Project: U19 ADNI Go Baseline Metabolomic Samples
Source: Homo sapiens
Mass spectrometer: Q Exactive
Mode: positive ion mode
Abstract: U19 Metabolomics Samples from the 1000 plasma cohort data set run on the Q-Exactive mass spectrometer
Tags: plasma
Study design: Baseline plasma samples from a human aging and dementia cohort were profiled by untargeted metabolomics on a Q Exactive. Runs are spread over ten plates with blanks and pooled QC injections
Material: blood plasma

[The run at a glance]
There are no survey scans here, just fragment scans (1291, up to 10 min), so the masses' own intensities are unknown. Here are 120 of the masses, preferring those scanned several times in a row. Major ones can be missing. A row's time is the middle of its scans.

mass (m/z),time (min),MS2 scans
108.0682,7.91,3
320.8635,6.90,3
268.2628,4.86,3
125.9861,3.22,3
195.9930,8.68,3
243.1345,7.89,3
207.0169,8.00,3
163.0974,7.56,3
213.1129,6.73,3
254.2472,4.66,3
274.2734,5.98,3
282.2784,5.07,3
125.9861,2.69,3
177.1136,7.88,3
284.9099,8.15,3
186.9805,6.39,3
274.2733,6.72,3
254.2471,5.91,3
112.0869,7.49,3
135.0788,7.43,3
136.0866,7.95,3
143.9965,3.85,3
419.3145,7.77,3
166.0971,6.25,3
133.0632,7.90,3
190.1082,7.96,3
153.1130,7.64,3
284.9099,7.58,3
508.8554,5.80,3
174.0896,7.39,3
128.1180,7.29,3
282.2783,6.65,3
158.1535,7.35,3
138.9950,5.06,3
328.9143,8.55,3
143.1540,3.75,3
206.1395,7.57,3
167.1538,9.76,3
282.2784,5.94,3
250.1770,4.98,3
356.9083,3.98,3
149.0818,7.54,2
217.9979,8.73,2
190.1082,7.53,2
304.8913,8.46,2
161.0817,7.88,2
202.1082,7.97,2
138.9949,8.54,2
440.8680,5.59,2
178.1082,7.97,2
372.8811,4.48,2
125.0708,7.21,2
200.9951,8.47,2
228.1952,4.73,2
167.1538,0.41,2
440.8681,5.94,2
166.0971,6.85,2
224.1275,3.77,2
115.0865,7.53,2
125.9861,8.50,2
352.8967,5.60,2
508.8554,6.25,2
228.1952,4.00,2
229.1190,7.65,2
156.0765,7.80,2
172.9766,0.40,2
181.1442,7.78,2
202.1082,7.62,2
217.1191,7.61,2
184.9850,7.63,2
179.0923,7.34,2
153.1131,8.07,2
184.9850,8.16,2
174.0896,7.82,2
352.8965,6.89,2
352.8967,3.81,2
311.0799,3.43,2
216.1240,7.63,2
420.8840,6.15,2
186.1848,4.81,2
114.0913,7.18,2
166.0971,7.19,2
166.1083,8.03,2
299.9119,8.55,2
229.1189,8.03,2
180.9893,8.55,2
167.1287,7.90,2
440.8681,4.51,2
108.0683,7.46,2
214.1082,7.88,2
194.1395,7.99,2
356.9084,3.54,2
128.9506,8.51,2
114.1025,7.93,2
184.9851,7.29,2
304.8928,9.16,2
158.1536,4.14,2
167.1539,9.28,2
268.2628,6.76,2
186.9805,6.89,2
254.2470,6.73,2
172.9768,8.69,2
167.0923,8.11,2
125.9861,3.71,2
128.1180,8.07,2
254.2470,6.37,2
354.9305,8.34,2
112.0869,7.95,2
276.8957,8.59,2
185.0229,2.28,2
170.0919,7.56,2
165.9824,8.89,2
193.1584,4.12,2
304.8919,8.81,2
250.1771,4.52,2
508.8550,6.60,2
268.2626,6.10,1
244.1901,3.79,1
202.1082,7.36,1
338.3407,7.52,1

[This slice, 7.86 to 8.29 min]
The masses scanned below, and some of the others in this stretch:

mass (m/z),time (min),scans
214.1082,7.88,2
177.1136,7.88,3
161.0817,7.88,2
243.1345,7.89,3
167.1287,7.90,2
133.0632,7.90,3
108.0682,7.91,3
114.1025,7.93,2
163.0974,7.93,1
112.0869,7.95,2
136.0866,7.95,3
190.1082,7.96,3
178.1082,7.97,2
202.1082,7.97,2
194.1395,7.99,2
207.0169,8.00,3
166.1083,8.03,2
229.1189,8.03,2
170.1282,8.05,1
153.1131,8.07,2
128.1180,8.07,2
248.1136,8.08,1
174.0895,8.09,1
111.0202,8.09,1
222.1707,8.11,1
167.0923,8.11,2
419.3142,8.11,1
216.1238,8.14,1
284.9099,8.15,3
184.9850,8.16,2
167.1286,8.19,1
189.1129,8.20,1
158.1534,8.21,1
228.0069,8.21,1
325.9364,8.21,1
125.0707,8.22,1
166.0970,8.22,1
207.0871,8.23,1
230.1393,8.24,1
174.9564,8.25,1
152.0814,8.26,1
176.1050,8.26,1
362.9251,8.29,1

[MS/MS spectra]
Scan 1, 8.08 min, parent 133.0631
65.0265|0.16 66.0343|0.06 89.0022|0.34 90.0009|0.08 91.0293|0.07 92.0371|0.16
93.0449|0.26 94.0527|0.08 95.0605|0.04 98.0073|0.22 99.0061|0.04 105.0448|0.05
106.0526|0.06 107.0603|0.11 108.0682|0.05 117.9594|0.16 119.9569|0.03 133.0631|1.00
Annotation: Precursor loses HCN to 106.0526. Low-mass fragments fit 105.0448 C6H5N2+, 95.0605 C5H7N2+, 93.0449 C5H5N2+, 91.0293 C5H3N2+.

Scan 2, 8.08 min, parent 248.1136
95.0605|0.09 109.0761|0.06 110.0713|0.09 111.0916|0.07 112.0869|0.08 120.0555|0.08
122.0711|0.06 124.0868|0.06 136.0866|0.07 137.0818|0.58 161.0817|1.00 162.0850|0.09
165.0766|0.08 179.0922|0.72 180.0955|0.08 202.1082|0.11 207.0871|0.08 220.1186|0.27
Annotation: Precursor loses CO to 220.1186, CH2O2 to 202.1082. Low-mass fragments fit 165.0766 C7H9N4O+, 137.0818 C6H9N4+, 136.0866 C7H10N3+, 124.0868 C6H10N3+, 122.0711 C6H8N3+, 120.0555 C6H6N3+, 112.0869 C5H10N3+, 111.0916 C6H11N2+, 110.0713 C5H8N3+, 109.0761 C6H9N2+, 95.0605 C5H7N2+.

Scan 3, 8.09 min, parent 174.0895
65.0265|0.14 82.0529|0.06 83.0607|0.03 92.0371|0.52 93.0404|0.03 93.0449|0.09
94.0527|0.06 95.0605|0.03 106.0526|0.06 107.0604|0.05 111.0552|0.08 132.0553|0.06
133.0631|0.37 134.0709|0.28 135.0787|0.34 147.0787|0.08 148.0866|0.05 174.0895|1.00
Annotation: Precursor loses HCN to 147.0787. Low-mass fragments fit 134.0709 C7H8N3+, 132.0553 C7H6N3+, 107.0604 C6H7N2+, 95.0605 C5H7N2+, 83.0607 C4H7N2+.

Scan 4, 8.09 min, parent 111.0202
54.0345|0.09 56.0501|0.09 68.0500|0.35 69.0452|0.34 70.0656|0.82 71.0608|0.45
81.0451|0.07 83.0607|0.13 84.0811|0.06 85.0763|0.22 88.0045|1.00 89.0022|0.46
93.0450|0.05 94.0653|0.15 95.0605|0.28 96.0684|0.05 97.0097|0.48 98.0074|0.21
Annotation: No confident match or formula.

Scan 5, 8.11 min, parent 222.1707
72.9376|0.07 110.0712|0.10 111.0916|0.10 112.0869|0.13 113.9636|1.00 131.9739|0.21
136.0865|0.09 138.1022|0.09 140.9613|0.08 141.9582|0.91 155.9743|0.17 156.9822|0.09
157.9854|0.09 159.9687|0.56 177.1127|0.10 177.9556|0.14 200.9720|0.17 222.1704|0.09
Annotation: Best ion formula, uncertain: C11H20N5+. This spectrum alone may not be enough to confirm it. Much of the strong signal is not assigned to this ion.

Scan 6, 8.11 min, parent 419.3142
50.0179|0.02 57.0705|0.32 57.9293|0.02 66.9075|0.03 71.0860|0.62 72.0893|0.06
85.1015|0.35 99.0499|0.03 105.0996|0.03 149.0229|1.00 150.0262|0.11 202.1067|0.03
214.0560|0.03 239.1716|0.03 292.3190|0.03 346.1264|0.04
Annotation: Low-mass fragments fit 149.0229 C8H5O3+, 85.1015 C6H13+. Possible markers: 149.0229 (phthalate).

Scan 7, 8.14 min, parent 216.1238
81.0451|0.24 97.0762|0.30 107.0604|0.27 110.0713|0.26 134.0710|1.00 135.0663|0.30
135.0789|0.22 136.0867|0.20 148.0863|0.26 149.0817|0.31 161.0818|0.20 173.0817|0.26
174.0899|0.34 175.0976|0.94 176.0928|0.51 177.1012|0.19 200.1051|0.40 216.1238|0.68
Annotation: The ion is C11H14N5+. This scan alone may not settle the call. Confidence 0.94.
Fragment ions: m/z 81.0451 C4H5N2+ (C7H9N3 lost); m/z 97.0762 C5H9N2+ (C6H5N3 lost); m/z 107.0604 C6H7N2+ (C5H7N3 lost); m/z 110.0713 C5H8N3+ (C6H6N2 lost); m/z 134.0710 C7H8N3+ (C4H6N2 lost); m/z 135.0663 C6H7N4+ (C5H7N lost); m/z 135.0789 C7H9N3+•; m/z 136.0867 C7H10N3+ (C4H4N2 lost); m/z 148.0863 C8H10N3+ (C3H4N2 lost); m/z 149.0817 C7H9N4+ (C4H5N lost); m/z 161.0818 C8H9N4+ (C3H5N lost); m/z 173.0817 C9H9N4+ (C2H5N lost); m/z 174.0899 C9H10N4+•; m/z 175.0976 C9H11N4+ (C2H3N lost); m/z 176.0928 C8H10N5+ (C3H4 lost); m/z 200.1051 C11H12N4+•; m/z 216.1238 precursor

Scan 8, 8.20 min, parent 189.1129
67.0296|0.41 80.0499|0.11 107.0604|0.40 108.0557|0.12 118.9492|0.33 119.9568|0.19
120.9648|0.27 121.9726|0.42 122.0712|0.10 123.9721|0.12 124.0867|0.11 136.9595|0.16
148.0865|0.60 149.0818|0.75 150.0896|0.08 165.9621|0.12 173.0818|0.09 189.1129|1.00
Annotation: Best ion formula, uncertain: C10H13N4+. Confidence 0.50.
Fragment ions: m/z 67.0296 C3H3N2+ (C7H10N2 lost); m/z 80.0499 C5H6N+ (C5H7N3 lost); m/z 107.0604 C6H7N2+ (C4H6N2 lost); m/z 108.0557 C5H6N3+ (C5H7N lost); m/z 122.0712 C6H8N3+ (C4H5N lost); m/z 124.0867 C6H10N3+ (C4H3N lost); m/z 148.0865 C8H10N3+ (C2H3N lost); m/z 149.0818 C7H9N4+ (C3H4 lost); m/z 173.0818 C9H9N4+ (CH4 lost); m/z 189.1129 precursor

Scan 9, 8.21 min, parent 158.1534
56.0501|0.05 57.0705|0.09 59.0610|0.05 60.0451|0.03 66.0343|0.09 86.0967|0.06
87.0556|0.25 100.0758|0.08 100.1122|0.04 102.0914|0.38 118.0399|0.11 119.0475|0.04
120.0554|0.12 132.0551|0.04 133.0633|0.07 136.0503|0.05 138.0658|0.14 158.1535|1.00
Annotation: Ion C9H20NO+, likely [M+H]+ of C9H19NO; structure open.

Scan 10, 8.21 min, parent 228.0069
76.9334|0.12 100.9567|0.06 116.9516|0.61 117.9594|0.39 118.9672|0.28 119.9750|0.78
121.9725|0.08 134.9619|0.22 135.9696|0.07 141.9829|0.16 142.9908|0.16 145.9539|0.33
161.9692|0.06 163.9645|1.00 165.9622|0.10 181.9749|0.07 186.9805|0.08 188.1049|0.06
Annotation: Likely inorganic or metal-containing ion. Confidence 0.80.

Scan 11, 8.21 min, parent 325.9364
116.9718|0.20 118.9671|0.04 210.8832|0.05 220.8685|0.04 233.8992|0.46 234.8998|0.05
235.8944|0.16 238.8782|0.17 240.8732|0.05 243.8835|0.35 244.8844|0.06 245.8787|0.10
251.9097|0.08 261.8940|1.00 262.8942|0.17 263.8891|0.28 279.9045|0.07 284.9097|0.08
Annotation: Likely inorganic or metal-containing ion. Confidence 0.80.

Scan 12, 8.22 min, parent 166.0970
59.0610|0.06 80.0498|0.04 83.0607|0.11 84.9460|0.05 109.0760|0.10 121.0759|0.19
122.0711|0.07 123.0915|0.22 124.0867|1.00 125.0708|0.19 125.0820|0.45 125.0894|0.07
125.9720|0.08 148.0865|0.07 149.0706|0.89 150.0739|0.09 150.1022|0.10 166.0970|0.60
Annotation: Ion C8H12N3O+, likely [M+H]+ of C8H11N3O; structure open. Confidence 0.82.
Fragment ions: m/z 59.0610 C2H7N2+ (C6H5NO lost); m/z 80.0498 C5H6N+ (C3H6N2O lost); m/z 83.0607 C4H7N2+ (C4H5NO lost); m/z 109.0760 C6H9N2+ (C2H3NO lost); m/z 121.0759 C7H9N2+ (CH3NO lost); m/z 122.0711 C6H8N3+ (C2H4O lost); m/z 123.0915 C7H11N2+ (HNCO lost); m/z 124.0867 C6H10N3+ (C2H2O lost); m/z 125.0708 C6H9N2O+ (C2H3N lost); m/z 148.0865 C8H10N3+ (H2O lost); m/z 149.0706 C8H9N2O+ (NH3 lost); m/z 166.0970 precursor

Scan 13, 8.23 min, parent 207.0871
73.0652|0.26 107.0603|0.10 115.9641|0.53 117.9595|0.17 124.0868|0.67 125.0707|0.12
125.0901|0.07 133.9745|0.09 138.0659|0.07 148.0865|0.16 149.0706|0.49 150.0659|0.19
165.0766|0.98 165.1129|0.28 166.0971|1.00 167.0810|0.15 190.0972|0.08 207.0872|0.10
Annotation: Best ion formula, uncertain: C9H11N4O2+. This spectrum alone may not be enough to confirm it. Confidence 0.67.
Fragment ions: m/z 107.0603 C6H7N2+ (C3H4N2O2 lost); m/z 124.0868 C6H10N3+ (C3HNO2 lost); m/z 125.0707 C6H9N2O+ (C3H2N2O lost); m/z 138.0659 C6H8N3O+ (C3H3NO lost); m/z 148.0865 C8H10N3+ (CHNO2 lost); m/z 149.0706 C8H9N2O+ (CH2N2O lost); m/z 150.0659 C7H8N3O+ (C2H3NO lost); m/z 165.0766 C7H9N4O+ (C2H2O lost); m/z 167.0810 C8H11N2O2+ (CN2 lost); m/z 207.0872 precursor

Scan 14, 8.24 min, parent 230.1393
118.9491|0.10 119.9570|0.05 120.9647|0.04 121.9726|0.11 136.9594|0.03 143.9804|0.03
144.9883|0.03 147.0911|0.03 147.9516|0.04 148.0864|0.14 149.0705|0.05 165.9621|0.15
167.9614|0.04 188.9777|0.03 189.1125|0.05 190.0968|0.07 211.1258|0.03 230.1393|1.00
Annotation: The ion is C12H16N5+. This scan alone may not settle the call.

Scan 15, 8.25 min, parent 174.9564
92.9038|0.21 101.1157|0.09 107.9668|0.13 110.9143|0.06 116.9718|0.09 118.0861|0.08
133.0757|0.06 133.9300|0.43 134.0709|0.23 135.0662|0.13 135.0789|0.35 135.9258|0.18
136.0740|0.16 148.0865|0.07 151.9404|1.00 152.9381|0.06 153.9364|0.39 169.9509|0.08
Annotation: Likely inorganic or metal-containing ion. This scan alone may not settle the call. Confidence 0.78.

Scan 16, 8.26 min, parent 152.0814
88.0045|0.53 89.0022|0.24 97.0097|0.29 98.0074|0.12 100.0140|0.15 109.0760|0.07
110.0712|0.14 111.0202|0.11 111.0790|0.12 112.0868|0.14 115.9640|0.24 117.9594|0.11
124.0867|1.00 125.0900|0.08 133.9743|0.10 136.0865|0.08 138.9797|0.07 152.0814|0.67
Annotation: The ion is C7H10N3O+.

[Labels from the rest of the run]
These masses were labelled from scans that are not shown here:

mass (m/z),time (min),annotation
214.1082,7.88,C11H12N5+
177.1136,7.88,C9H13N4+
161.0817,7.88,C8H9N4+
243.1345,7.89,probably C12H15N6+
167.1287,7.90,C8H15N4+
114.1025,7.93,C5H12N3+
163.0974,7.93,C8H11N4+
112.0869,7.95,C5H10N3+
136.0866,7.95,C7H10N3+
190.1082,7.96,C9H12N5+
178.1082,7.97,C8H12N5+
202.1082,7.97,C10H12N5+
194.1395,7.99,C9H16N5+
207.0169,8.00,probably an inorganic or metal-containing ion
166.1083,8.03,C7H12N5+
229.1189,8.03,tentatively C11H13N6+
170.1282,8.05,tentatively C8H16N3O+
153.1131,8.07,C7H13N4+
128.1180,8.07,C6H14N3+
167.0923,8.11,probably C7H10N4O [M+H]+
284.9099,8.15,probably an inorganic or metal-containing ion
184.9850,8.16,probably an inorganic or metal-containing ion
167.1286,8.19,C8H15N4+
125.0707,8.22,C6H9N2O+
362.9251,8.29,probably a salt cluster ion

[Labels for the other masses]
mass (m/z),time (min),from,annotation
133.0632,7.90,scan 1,not assigned
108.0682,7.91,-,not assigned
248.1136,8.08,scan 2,not assigned
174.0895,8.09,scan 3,not assigned
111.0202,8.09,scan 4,not assigned
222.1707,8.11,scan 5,tentatively C11H20N5+ (the spectrum may be mixed)
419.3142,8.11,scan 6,not assigned
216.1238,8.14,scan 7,probably C11H14N5+
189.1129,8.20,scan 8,tentatively C10H13N4+
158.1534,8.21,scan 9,probably C9H19NO [M+H]+
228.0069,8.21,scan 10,probably an inorganic or metal-containing ion
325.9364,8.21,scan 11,probably an inorganic or metal-containing ion
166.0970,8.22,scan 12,probably C8H11N3O [M+H]+
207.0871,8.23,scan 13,tentatively C9H11N4O2+
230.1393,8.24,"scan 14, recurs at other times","probably C12H16N5+ (perhaps background, or a peak's tail)"
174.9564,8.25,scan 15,probably an inorganic or metal-containing ion
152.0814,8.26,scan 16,probably C7H10N3O+
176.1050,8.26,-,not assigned